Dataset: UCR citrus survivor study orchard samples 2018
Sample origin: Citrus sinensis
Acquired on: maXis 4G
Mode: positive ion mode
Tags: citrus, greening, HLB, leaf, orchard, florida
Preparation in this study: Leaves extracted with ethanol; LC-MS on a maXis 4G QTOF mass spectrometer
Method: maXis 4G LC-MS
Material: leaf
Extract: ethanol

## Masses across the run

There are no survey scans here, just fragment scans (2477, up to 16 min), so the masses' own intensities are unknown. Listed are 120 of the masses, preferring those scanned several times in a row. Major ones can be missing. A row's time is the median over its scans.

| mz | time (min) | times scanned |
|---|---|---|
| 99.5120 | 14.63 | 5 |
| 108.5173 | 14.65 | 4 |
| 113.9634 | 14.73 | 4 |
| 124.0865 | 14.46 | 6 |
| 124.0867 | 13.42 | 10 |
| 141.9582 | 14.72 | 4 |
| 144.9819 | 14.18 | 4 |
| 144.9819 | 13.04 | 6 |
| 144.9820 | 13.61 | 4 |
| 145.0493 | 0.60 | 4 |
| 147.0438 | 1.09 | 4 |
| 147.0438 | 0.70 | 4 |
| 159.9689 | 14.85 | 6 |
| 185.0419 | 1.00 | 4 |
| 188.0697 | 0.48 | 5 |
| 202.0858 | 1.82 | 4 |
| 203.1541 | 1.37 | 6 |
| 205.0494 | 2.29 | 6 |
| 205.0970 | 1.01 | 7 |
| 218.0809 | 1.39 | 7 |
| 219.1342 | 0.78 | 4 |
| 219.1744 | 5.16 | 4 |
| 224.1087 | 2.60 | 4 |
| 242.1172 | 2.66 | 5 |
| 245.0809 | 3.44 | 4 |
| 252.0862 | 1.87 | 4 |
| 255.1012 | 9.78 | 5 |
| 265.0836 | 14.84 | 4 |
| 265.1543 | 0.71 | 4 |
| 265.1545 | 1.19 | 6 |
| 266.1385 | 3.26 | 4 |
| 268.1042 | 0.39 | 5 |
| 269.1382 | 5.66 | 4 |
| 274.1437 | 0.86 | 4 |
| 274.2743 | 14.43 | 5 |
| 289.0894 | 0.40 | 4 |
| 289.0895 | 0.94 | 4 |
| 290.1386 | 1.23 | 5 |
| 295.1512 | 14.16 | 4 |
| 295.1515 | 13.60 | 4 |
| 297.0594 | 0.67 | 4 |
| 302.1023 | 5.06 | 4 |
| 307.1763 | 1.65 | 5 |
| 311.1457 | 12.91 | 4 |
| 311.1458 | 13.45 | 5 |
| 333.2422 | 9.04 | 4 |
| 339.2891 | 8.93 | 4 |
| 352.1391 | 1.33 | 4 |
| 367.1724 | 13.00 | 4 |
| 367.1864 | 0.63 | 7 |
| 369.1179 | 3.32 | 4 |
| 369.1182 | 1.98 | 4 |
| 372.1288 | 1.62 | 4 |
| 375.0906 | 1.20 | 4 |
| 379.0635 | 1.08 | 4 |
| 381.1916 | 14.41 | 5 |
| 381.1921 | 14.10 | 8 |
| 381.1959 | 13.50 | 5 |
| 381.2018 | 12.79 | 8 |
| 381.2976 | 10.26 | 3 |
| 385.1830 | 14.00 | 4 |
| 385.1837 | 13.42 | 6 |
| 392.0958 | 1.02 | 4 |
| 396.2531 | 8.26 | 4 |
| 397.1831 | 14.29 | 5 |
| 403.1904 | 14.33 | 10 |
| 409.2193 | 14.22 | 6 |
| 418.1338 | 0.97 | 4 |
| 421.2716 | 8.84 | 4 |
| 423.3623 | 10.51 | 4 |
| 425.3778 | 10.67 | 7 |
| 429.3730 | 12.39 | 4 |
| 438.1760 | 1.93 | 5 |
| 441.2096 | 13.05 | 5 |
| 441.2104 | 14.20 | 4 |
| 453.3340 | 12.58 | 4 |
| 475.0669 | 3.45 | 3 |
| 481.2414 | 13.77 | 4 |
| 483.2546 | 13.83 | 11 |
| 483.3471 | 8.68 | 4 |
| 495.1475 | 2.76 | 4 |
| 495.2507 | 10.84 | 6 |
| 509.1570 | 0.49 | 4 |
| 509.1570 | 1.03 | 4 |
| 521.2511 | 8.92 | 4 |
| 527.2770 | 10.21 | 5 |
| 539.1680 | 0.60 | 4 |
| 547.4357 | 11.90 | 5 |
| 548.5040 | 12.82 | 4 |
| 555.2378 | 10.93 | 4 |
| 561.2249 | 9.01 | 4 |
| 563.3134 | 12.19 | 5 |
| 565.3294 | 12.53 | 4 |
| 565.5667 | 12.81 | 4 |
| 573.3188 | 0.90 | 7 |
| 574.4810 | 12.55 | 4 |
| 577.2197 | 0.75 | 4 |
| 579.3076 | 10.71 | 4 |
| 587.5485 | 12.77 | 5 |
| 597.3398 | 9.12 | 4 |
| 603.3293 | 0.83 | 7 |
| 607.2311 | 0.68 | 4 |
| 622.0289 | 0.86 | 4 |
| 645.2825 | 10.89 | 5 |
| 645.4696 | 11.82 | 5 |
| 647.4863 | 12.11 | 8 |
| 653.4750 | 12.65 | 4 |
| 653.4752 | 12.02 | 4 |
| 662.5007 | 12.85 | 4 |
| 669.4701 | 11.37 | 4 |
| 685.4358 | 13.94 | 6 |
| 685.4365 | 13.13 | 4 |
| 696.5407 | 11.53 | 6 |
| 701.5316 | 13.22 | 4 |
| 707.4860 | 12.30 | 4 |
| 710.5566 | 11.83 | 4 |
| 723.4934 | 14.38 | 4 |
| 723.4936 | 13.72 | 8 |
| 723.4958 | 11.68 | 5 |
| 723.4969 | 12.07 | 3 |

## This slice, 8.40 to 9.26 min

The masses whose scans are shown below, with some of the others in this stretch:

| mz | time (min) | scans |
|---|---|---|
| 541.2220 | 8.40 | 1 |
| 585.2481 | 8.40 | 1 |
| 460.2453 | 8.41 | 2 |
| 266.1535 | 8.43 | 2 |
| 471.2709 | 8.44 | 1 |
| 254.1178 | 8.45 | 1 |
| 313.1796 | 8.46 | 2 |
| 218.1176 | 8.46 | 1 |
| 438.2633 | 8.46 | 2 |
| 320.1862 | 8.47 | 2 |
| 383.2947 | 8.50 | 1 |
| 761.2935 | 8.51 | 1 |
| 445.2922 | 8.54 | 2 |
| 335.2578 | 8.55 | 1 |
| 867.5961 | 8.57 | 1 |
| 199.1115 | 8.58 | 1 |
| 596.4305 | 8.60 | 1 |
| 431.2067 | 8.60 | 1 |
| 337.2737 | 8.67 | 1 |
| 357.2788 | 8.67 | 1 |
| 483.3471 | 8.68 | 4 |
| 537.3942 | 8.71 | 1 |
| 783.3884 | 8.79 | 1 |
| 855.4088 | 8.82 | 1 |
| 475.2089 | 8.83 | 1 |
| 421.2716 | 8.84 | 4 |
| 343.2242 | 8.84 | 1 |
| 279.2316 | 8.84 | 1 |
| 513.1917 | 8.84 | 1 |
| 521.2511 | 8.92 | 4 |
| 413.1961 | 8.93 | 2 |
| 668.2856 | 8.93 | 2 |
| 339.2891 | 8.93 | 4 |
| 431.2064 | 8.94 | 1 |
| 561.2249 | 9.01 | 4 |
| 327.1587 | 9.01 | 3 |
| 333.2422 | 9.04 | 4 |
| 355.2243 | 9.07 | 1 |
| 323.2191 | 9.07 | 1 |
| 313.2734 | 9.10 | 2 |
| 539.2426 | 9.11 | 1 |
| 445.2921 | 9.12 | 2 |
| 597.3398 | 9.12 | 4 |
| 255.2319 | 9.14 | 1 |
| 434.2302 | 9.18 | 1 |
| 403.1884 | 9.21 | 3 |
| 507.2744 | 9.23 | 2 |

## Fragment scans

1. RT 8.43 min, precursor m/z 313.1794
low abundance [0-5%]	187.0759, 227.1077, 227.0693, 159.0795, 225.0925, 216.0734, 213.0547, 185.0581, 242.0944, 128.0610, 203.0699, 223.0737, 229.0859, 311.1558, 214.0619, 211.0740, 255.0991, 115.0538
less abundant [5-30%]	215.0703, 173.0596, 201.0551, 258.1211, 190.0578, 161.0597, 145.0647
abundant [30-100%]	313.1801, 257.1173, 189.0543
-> Composition C20H25O3+; not identified further. Confidence 1.00.
Peak formulas, by exact mass: 145.0647 C10H9O+ (C10H16O2 lost); 161.0597 C10H9O2+ (C10H16O lost); 173.0596 C11H9O2+ (C9H16O lost); 187.0759 C12H11O2+ (C8H14O lost); 189.0543 C11H9O3+ (C9H16 lost); 201.0551 C12H9O3+ (C8H16 lost); 215.0703 C13H11O3+ (C7H14 lost); 257.1173 C16H17O3+ (C4H8 lost); 313.1801 precursor

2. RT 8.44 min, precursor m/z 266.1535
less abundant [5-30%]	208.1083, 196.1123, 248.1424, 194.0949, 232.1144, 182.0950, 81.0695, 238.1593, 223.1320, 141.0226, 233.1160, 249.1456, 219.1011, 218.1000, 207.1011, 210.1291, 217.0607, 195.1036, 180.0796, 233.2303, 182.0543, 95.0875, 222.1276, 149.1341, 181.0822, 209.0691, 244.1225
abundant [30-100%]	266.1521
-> Ion formula probably C18H20NO+.

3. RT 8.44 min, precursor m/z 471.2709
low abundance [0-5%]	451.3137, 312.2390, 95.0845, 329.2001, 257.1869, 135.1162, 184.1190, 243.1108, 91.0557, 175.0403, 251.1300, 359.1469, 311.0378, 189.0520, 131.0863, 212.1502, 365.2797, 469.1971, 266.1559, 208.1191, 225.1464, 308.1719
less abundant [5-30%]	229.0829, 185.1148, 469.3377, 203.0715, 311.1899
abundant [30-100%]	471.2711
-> Ion formula probably C26H40NaO6+. A better scan would help confirm this.

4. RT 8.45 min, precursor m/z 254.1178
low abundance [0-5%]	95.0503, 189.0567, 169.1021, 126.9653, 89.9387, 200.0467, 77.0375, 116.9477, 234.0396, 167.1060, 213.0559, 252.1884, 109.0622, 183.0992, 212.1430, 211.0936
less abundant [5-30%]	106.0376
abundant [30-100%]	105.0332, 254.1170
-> Composition C16H16NO2+; not identified further. A better scan would help confirm this. Confidence 0.97.
Peak formulas, by exact mass: 105.0332 C7H5O+ (C9H11NO lost); 254.1170 precursor

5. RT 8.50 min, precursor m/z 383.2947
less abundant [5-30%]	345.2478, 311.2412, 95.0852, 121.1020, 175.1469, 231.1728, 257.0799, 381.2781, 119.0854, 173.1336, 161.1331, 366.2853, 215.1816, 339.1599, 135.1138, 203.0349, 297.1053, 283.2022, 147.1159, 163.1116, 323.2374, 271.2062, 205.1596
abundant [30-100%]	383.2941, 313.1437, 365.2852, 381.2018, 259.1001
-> Ion formula probably C26H39O2+.

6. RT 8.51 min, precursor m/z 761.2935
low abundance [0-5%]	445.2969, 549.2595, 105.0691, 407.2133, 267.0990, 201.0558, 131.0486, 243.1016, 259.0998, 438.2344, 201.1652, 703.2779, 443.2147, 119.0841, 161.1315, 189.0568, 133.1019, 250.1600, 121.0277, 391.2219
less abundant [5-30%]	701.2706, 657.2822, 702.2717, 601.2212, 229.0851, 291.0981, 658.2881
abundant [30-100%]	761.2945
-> Neutral losses: C2H4O2 to 701.2706. By mass alone: 161.1315 C12H17+, 105.0691 C8H9+.

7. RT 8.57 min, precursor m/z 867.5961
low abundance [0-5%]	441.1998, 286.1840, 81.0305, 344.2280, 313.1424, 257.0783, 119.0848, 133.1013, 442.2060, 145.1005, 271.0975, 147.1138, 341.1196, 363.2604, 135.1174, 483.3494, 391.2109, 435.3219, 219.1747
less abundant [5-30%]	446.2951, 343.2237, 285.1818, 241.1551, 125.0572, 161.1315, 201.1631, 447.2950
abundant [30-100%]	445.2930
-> Composition C50H84NaO10+; not identified further. Confidence 0.99.
Peak formulas, by exact mass: 125.0572 C5H10NaO2+; 161.1315 C12H17+; 201.1631 C15H21+; 241.1551 C15H22NaO+; 285.1818 C17H26NaO2+; 343.2237 C20H32NaO3+

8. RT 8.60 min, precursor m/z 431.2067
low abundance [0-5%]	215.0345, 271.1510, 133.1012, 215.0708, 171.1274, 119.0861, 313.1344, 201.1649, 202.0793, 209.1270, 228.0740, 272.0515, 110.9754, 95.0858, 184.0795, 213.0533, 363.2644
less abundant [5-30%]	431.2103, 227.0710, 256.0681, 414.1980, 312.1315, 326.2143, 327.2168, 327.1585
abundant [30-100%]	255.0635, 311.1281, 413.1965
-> C24H31O7+; most likely C24H30O7 as [M+H]+. No structure assigned. Confidence 0.92.
Peak formulas, by exact mass: 133.1012 C10H13+; 215.0708 C13H11O3+; 255.0635 C15H11O4+ (C9H20O3 lost); 311.1281 C19H19O4+ (C5H12O3 lost); 327.1585 C20H23O4+ (C4H8O3 lost); 413.1965 C24H29O6+ (H2O lost); 431.2103 precursor

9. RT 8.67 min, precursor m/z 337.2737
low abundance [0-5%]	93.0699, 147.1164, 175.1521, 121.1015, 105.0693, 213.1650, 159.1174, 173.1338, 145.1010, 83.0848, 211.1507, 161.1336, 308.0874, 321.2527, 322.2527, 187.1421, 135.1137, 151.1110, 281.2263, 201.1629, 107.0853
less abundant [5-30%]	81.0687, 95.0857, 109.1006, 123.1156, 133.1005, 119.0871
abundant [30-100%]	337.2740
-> Composition C21H37O3+; not identified further. Confidence 0.98.
Chance of each structure for C21H36O3 [M+H]+: Pregnanetriol, CC(O)C1(O)CCC2C3CCC4CC(O)CCC4(C)C3CCC21C, p=0.26; COCC12CCC(O)CC1CCC1C3CCC(OC)C3(C)CCC12, p=0.06; CC(O)(O)C1CCC2C3CCC4CC(O)CCC4(C)C3CCC21C, p=0.05; CC(O)C1C(O)CC2C3CCC4CC(O)CCC4(C)C3CCC21C, p=0.04; something else, p=0.59
Peak formulas, by exact mass: 81.0687 C6H9+; 83.0848 C6H11+; 93.0699 C7H9+; 95.0857 C7H11+; 105.0693 C8H9+; 107.0853 C8H11+; 109.1006 C8H13+; 121.1015 C9H13+; 123.1156 C9H15+; 133.1005 C10H13+; 145.1010 C11H13+; 147.1164 C11H15+ (C10H22O3 lost); 151.1110 C10H15O+ (C11H22O2 lost); 159.1174 C12H15+; 337.2740 precursor

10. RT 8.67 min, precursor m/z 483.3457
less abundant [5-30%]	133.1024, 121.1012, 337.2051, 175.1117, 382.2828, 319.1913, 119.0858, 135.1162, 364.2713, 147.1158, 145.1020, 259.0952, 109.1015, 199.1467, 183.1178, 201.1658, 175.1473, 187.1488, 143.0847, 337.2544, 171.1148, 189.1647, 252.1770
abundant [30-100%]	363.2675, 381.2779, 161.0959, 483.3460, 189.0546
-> Composition C31H47O4+; not identified further. Confidence 0.99.
Peak formulas, by exact mass: 109.1015 C8H13+; 119.0858 C9H11+; 121.1012 C9H13+; 135.1162 C10H15+; 143.0847 C11H11+; 147.1158 C11H15+; 161.0959 C11H13O+; 175.1117 C12H15O+; 175.1473 C13H19+; 189.0546 C11H9O3+; 199.1467 C15H19+; 259.0952 C15H15O4+; 363.2675 C26H35O+ (C5H12O3 lost); 381.2779 C26H37O2+ (C5H10O2 lost); 483.3460 precursor

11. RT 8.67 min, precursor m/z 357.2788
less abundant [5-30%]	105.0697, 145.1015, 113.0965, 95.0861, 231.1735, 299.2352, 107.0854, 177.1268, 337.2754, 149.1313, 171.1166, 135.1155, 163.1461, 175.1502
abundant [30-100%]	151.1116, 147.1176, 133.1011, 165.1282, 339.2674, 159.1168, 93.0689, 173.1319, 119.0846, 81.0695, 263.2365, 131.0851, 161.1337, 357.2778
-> Composition C24H37O2+; not identified further. Confidence 1.00.
Peak formulas, by exact mass: 81.0695 C6H9+; 93.0689 C7H9+; 95.0861 C7H11+; 105.0697 C8H9+; 107.0854 C8H11+; 113.0965 C7H13O+; 119.0846 C9H11+; 131.0851 C10H11+; 133.1011 C10H13+; 145.1015 C11H13+; 149.1313 C11H17+; 151.1116 C10H15O+; 159.1168 C12H15+ (C12H22O2 lost); 171.1166 C13H15+ (C11H22O2 lost); 173.1319 C13H17+ (C11H20O2 lost); 177.1268 C12H17O+ (C12H20O lost); 231.1735 C16H23O+ (C8H14O lost); 263.2365 C18H31O+ (C6H6O lost); 299.2352 C21H31O+ (C3H6O lost); 339.2674 C24H35O+ (H2O lost); 357.2778 precursor

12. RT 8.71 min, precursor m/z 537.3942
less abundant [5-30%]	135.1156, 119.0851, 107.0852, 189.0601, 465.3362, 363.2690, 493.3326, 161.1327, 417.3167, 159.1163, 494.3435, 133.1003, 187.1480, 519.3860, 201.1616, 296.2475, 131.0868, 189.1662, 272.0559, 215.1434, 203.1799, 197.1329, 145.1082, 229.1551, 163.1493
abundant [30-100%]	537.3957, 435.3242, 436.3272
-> Composition C35H53O4+; not identified further. Confidence 0.92.
Peak formulas, by exact mass: 107.0852 C8H11+; 119.0851 C9H11+; 133.1003 C10H13+; 135.1156 C10H15+; 159.1163 C12H15+; 161.1327 C12H17+; 187.1480 C14H19+; 197.1329 C15H17+; 203.1799 C15H23+; 215.1434 C15H19O+; 363.2690 C26H35O+ (C9H18O3 lost); 435.3242 C30H43O2+ (C5H10O2 lost); 465.3362 C31H45O3+ (C4H8O lost); 493.3326 C32H45O4+ (C3H8 lost); 537.3957 precursor

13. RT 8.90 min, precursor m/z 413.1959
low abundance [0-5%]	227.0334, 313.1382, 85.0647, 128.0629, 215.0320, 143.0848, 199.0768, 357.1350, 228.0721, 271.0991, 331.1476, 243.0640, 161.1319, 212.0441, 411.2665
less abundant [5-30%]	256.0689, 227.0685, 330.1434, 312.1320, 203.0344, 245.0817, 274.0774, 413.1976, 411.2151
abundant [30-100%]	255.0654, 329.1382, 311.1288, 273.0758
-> Composition C24H29O6+; not identified further. This ion alone may not settle the call. Confidence 0.95.
Peak formulas, by exact mass: 203.0344 C11H7O4+; 227.0334 C13H7O4+ (C11H22O2 lost); 255.0654 C15H11O4+ (C9H18O2 lost); 273.0758 C15H13O5+ (C9H16O lost); 329.1382 C19H21O5+ (C5H8O lost); 413.1976 precursor

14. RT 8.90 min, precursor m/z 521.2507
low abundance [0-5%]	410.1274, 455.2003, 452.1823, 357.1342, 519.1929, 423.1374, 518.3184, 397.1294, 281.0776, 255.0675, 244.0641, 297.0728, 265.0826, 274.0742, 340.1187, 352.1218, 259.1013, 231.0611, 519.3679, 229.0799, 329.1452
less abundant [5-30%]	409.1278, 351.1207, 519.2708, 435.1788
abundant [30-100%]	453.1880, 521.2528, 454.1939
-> C29H38NaO7+; most likely C29H38O7 as [M+Na]+. No structure assigned. Confidence 0.76.
Peak formulas, by exact mass: 453.1880 C24H30NaO7+ (C5H8 lost); 521.2528 precursor

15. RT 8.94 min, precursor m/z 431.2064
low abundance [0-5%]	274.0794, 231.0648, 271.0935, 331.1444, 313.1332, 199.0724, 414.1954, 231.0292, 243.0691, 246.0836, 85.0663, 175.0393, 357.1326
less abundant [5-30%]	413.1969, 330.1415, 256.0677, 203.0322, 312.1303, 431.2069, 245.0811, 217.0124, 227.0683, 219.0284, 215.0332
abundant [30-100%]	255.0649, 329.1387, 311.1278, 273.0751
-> C24H31O7+; most likely C24H30O7 as [M+H]+. No structure assigned. Confidence 0.88. Class: Coumarins and derivatives.
Peak formulas, by exact mass: 215.0332 C12H7O4+; 219.0284 C11H7O5+; 231.0648 C13H11O4+; 245.0811 C14H13O4+ (C10H18O3 lost); 255.0649 C15H11O4+ (C9H20O3 lost); 273.0751 C15H13O5+ (C9H18O2 lost); 311.1278 C19H19O4+ (C5H12O3 lost); 329.1387 C19H21O5+ (C5H10O2 lost); 413.1969 C24H29O6+ (H2O lost); 431.2069 precursor

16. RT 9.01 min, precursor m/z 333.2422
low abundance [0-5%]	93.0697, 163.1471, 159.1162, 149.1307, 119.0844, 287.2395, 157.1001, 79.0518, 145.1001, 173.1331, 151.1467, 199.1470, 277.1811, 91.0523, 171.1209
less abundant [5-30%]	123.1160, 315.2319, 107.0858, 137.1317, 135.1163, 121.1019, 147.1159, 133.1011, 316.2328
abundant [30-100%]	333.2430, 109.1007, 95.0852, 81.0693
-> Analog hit: copalic acid | C=C1CCC2C(C)(C)CCCC2(C)C1CCC(C)=CC(=O)O | [M+H-H2O]+ | delta +46.0055 | +CH2O2. That gives C21H33O3+. The link is tentative.
Peak formulas, by exact mass: 81.0693 C6H9+; 93.0697 C7H9+; 95.0852 C7H11+; 107.0858 C8H11+; 109.1007 C8H13+; 119.0844 C9H11+; 123.1160 C9H15+; 133.1011 C10H13+; 135.1163 C10H15+ (C11H18O3 lost); 137.1317 C10H17+ (C11H16O3 lost); 145.1001 C11H13+ (C10H20O3 lost); 147.1159 C11H15+ (C10H18O3 lost); 157.1001 C12H13+ (C9H20O3 lost); 159.1162 C12H15+ (C9H18O3 lost); 163.1471 C12H19+ (C9H14O3 lost); 199.1470 C15H19+ (C6H14O3 lost); 315.2319 C21H31O2+ (H2O lost); 333.2430 precursor

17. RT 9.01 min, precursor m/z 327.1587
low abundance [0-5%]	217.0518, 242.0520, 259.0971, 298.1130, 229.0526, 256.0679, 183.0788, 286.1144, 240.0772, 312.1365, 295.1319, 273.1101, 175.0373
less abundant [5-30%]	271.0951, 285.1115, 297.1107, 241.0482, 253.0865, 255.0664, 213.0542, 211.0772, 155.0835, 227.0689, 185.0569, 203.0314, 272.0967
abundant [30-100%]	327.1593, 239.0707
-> C20H23O4+; most likely C20H22O4 as [M+H]+. No structure assigned. Confidence 0.98.
Chance of each structure for C20H22O4 [M+H]+: Dentatin, C=CC(C)(C)c1c2c(c(OC)c3ccc(=O)oc13)C=CC(C)(C)O2, p=0.29; C=CC(C)(C)c1c(OC)c2c(c3ccc(=O)oc13)OC(C)(C)C=C2, p=0.17; something else, p=0.54
Peak formulas, by exact mass: 213.0542 C13H9O3+ (C7H14O lost); 227.0689 C14H11O3+ (C6H12O lost); 239.0707 C15H11O3+ (C5H12O lost); 241.0482 C14H9O4+ (C6H14 lost); 253.0865 C16H13O3+ (C4H10O lost); 259.0971 C15H15O4+ (C5H8 lost); 271.0951 C16H15O4+ (C4H8 lost); 285.1115 C17H17O4+ (C3H6 lost); 295.1319 C19H19O3+ (CH4O lost); 297.1107 C18H17O4+ (C2H6 lost); 327.1593 precursor

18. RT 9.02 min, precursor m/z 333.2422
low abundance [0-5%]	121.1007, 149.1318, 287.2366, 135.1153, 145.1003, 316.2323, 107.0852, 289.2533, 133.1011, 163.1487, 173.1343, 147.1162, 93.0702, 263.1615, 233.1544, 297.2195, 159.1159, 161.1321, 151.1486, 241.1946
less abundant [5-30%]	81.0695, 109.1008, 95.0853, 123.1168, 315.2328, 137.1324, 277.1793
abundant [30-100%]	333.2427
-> C21H33O3+; most likely C21H32O3 as [M+H]+. No structure assigned. Confidence 0.74.
Peak formulas, by exact mass: 81.0695 C6H9+; 93.0702 C7H9+; 95.0853 C7H11+; 107.0852 C8H11+; 109.1008 C8H13+; 121.1007 C9H13+; 123.1168 C9H15+; 133.1011 C10H13+; 137.1324 C10H17+ (C11H16O3 lost); 145.1003 C11H13+ (C10H20O3 lost); 147.1162 C11H15+ (C10H18O3 lost); 149.1318 C11H17+ (C10H16O3 lost); 151.1486 C11H19+ (C10H14O3 lost); 159.1159 C12H15+ (C9H18O3 lost); 161.1321 C12H17+ (C9H16O3 lost); 163.1487 C12H19+ (C9H14O3 lost); 241.1946 C18H25+ (C3H8O3 lost); 277.1793 C17H25O3+ (C4H8 lost); 287.2366 C20H31O+ (CH2O2 lost); 289.2533 C20H33O+ (CO2 lost); 297.2195 C21H29O+ (2 H2O lost); 333.2427 precursor

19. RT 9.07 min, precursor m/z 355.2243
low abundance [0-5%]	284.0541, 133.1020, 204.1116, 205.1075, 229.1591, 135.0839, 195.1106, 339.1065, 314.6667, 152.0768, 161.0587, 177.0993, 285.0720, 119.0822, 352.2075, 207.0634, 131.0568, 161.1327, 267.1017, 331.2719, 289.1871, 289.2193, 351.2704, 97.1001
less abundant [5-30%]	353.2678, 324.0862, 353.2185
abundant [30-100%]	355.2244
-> Appears at about the same time as scan 18, and together they fit one molecule, C21H32O3, as [M+H]+ there and [M+Na]+ here. That would make the ion C21H32NaO3+.

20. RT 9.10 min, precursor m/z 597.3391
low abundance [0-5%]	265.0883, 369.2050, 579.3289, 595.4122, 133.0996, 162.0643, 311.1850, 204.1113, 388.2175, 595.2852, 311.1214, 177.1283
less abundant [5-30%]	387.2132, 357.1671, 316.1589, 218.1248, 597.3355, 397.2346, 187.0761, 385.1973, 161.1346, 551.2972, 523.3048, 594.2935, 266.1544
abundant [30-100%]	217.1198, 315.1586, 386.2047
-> Ion formula probably C33H50NaO8+. Confidence 0.68.
Peak formulas, by exact mass: 217.1198 C12H18NaO2+; 265.0883 C8H18NaO8+; 315.1586 C19H23O4+; 369.2050 C23H29O4+; 385.1973 C21H30NaO5+; 386.2047 C21H31NaO5+•; 387.2132 C21H32NaO5+; 523.3048 C32H43O6+; 551.2972 C31H44NaO7+ (C2H6O lost); 579.3289 C33H48NaO7+ (H2O lost); 597.3355 precursor

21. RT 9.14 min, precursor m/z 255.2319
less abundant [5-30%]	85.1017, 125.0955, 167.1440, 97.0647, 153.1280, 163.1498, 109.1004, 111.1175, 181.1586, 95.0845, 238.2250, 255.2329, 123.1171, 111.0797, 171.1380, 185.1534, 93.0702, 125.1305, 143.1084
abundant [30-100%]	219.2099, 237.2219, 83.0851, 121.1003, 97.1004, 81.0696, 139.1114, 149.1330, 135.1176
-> Composition C16H31O2+; not identified further. Confidence 1.00.
Peak formulas, by exact mass: 81.0696 C6H9+ (C10H22O2 lost); 83.0851 C6H11+ (C10H20O2 lost); 85.1017 C6H13+ (C10H18O2 lost); 93.0702 C7H9+; 95.0845 C7H11+ (C9H20O2 lost); 97.0647 C6H9O+ (C10H22O lost); 97.1004 C7H13+ (C9H18O2 lost); 109.1004 C8H13+ (C8H18O2 lost); 111.0797 C7H11O+ (C9H20O lost); 111.1175 C8H15+ (C8H16O2 lost); 121.1003 C9H13+; 123.1171 C9H15+ (C7H16O2 lost); 125.0955 C8H13O+ (C8H18O lost); 139.1114 C9H15O+ (C7H16O lost); 153.1280 C10H17O+ (C6H14O lost); 171.1380 C10H19O2+ (C6H12 lost); 181.1586 C12H21O+ (C4H10O lost); 185.1534 C11H21O2+ (C5H10 lost); 219.2099 C16H27+ (2 H2O lost); 237.2219 C16H29O+ (H2O lost); 255.2329 precursor

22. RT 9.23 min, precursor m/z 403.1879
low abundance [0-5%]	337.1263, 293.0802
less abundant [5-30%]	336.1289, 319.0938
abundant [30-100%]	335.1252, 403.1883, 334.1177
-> C24H28NaO4+; most likely C24H28O4 as [M+Na]+. No structure assigned. Confidence 0.98.
Chance of each structure for C24H28O4 [M+Na]+: Ponfolin, C=CC(C)(C)Oc1c2c(c(C(C)(C)C=C)c3oc(=O)ccc13)OC(C)(C)C=C2, p=0.26; Clausarin, C=CC(C)(C)c1cc2c(O)c3c(c(C(C)(C)C=C)c2oc1=O)OC(C)(C)C=C3, p=0.04; something else, p=0.70
Peak formulas, by exact mass: 319.0938 C18H16NaO4+ (C6H12 lost); 334.1177 C19H19NaO4+•; 335.1252 C19H20NaO4+ (C5H8 lost); 403.1883 precursor

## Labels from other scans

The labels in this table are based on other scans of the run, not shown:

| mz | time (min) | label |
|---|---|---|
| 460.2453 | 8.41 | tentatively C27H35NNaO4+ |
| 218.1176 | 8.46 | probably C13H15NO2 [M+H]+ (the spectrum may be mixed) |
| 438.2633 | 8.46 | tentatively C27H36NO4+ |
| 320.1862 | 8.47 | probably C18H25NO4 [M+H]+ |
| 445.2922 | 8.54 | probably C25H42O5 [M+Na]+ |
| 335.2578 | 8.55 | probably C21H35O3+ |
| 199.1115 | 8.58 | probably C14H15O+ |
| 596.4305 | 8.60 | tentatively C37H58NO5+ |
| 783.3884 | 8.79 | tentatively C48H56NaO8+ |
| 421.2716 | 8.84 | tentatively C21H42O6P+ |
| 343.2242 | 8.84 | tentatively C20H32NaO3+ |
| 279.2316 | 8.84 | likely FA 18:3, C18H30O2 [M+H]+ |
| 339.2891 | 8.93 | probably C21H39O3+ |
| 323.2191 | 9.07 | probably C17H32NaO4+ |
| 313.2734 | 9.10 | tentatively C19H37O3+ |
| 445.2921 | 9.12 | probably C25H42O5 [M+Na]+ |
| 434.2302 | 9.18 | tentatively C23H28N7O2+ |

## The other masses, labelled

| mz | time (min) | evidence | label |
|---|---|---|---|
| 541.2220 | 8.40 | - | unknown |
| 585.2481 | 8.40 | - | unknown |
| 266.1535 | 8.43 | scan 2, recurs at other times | tentatively C18H20NO+ (perhaps background, or a peak's tail) |
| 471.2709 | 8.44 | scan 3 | tentatively C26H40NaO6+ |
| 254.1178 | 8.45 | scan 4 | probably C16H16NO2+ |
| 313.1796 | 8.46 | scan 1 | C20H25O3+ |
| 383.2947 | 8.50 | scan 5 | tentatively C26H39O2+ |
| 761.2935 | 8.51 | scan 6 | unknown |
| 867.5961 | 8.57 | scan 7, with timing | probably [2M+Na]+ of the molecule that gives 445.2922 (C25H42O5) |
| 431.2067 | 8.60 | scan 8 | probably C24H30O7 [M+H]+ |
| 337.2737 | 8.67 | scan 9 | C21H37O3+ |
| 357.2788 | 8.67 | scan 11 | C24H37O2+ |
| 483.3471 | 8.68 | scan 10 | C31H47O4+ |
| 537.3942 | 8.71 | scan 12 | C35H53O4+ |
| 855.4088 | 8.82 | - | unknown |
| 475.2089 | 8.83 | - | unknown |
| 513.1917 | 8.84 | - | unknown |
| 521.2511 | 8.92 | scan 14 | probably C29H38O7 [M+Na]+ |
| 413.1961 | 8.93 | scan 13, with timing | probably [M+H-H2O]+ of the molecule that gives 431.2064 (C24H30O7) |
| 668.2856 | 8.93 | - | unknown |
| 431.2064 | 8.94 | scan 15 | probably C24H30O7 [M+H]+ |
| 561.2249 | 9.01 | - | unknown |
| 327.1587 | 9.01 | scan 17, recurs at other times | probably C20H22O4 [M+H]+ (perhaps background, or a peak's tail) |
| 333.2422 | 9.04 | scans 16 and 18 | probably C21H32O3 [M+H]+ |
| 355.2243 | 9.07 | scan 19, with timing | probably [M+Na]+ of the molecule that gives 333.2422 (C21H32O3) |
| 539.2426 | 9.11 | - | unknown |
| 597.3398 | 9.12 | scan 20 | tentatively C33H50NaO8+ |
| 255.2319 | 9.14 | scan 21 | C16H31O2+ |
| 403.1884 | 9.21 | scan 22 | probably C24H28O4 [M+Na]+ |
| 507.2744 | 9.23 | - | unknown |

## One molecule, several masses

- At 8.54 min, 2 masses probably come from one molecule, C25H42O5: 445.2922 [M+Na]+ and 867.5961 [2M+Na]+.
- At 8.94 min, 2 masses probably come from one molecule, C24H30O7: 431.2064 [M+H]+ and 413.1961 [M+H-H2O]+.
- At 9.04 min, 2 masses probably come from one molecule, C21H32O3: 333.2422 [M+H]+ and 355.2243 [M+Na]+.